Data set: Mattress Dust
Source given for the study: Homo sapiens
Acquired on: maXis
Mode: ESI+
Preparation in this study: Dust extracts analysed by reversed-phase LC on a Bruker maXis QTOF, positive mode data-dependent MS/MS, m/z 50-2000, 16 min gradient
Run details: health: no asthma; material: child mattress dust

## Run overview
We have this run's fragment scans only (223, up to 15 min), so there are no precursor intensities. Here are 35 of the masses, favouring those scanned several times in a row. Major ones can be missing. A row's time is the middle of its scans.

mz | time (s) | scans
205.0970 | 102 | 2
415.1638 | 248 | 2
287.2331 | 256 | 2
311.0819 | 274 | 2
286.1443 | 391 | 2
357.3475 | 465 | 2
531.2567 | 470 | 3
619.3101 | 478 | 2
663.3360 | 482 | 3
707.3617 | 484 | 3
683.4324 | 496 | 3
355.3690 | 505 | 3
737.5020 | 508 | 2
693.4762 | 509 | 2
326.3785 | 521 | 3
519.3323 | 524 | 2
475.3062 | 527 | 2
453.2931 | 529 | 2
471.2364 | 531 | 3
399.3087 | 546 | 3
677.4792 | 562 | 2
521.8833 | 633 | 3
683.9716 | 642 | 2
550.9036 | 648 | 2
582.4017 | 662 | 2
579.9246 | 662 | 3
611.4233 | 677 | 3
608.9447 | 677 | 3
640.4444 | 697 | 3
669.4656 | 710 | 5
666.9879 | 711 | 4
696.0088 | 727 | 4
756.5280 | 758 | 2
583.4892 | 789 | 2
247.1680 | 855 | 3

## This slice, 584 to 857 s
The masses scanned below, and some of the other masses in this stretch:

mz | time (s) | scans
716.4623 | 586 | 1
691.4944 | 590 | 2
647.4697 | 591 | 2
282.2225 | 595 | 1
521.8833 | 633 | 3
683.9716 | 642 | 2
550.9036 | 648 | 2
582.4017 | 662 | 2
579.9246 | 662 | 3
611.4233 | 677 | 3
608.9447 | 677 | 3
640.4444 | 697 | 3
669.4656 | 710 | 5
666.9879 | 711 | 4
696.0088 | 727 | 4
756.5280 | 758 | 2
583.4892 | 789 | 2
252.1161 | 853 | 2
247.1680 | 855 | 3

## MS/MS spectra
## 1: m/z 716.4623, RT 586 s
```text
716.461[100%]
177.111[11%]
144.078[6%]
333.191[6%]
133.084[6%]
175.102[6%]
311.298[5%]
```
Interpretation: Ion formula probably C34H70NO12S+. This scan alone may not settle the call. Estimated probability 0.66.
Assigned peaks: 133.084 C6H13O3+; 177.111 C8H17O4+; 311.298 C20H39O2+; 716.461 precursor

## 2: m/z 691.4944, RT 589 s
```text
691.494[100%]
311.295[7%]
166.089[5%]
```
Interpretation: C35H72NaO11+; most likely C35H72O11 as [M+Na]+. No structure assigned. This scan alone may not settle the call. Estimated probability 0.75.
Assigned peaks: 311.295 C20H39O2+; 691.494 precursor
Candidates for C35H72O11 [M+Na]+, with the chance of each: 0.32 CCCCCCCCCCCCCCCOCCOCCOCCOCCOCCOCCOCCOCCOCCOCCO; 0.06 CCCCCCCCCCCCCOCCOCCOCCOCCOCCOCCOCCOCCOCCOCCOCC; 0.03 CCCCCCCCCCCCOCC(C)OCC(C)OCC(C)OCCOCCOCCOCCOCCOCCOCCO; 0.59 none of these

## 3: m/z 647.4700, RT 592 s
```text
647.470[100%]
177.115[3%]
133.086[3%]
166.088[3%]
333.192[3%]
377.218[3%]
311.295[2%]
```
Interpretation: C33H68NaO10+; most likely C33H68O10 as [M+Na]+. No structure assigned. This scan alone may not settle the call. Estimated probability 0.71.
Assigned peaks: 133.086 C6H13O3+; 311.295 C20H39O2+; 377.218 C16H34NaO8+; 647.470 precursor
Candidates for C33H68O10 [M+Na]+, with the chance of each: 0.17 CCCCCCCCCCCCCCCOCCOCCOCCOCCOCCOCCOCCOCCOCCO; 0.07 CCCCCCCCCCCCOCC(C)OCC(C)OCC(C)OCCOCCOCCOCCOCCOCCO; 0.06 CCCCCCCCCCCCCOCCOCCOCCOCCOCCOCCOCCOCCOCCOCC; 0.70 none of these

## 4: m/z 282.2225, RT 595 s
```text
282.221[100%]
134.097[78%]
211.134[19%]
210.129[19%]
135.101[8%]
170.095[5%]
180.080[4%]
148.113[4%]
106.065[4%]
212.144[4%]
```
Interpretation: Tentatively N-phenyl-4-(2,4,4-trimethylpentan-2-yl)aniline, CC(C)(C)CC(C)(C)c1ccc(Nc2ccccc2)cc1 (C20H27N, [M+H]+). Estimated probability 0.57. Class: Benzene and substituted derivatives.
Assigned peaks: 106.065 C7H8N+; 134.097 C9H12N+; 148.113 C10H14N+; 170.095 C12H12N+; 210.129 C15H16N+ loss of C5H12; 212.144 C15H18N+ loss of C5H10; 282.221 precursor
Candidates for C20H27N [M+H]+, with the chance of each: 0.57 N-phenyl-4-(2,4,4-trimethylpentan-2-yl)aniline, CC(C)(C)CC(C)(C)c1ccc(Nc2ccccc2)cc1; 0.10 DBDPA, CC(C)(C)c1ccc(Nc2ccc(C(C)(C)C)cc2)cc1; 0.06 4-(2-methylheptan-2-yl)-N-phenylaniline, CCCCCC(C)(C)c1ccc(Nc2ccccc2)cc1; 0.27 none of these

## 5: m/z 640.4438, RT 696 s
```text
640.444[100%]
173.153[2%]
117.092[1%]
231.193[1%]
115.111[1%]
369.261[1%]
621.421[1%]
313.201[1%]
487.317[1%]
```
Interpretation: Candidate ion formulas, none certain: C35H62NO9+ 0.10.

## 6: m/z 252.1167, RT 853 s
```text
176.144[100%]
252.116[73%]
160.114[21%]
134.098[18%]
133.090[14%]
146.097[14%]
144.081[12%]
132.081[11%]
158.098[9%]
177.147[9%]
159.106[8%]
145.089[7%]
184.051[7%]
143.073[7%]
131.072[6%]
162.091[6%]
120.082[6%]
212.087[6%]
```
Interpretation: Candidate ion formulas, none certain: C12H18N3OS+ 0.29.

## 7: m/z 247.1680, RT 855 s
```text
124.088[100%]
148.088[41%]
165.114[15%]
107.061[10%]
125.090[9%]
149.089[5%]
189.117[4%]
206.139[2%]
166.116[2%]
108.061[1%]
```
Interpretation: Ion formula probably C12H19N6+. Estimated probability 0.74.
Assigned peaks: 107.061 C6H7N2+; 124.088 C6H10N3+; 148.088 C8H10N3+ loss of C4H9N3; 165.114 C8H13N4+ loss of C4H6N2

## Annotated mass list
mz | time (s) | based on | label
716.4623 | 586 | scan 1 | tentatively C34H70NO12S+
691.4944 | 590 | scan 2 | probably C35H72O11 [M+Na]+
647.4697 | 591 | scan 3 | probably C33H68O10 [M+Na]+
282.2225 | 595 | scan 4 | tentatively N-phenyl-4-(2,4,4-trimethylpentan-2-yl)aniline, C20H27N [M+H]+, usually a lab contaminant
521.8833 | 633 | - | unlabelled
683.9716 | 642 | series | probably an ethoxylated polymer, one of a series with steps of C2H4O
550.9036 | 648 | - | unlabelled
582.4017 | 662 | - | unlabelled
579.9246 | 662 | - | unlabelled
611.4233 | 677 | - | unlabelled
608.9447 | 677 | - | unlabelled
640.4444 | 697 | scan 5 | unlabelled
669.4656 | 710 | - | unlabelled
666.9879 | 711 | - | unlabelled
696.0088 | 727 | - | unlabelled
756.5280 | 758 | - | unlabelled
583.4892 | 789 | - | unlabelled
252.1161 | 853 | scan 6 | unlabelled
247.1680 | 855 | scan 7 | tentatively C12H19N6+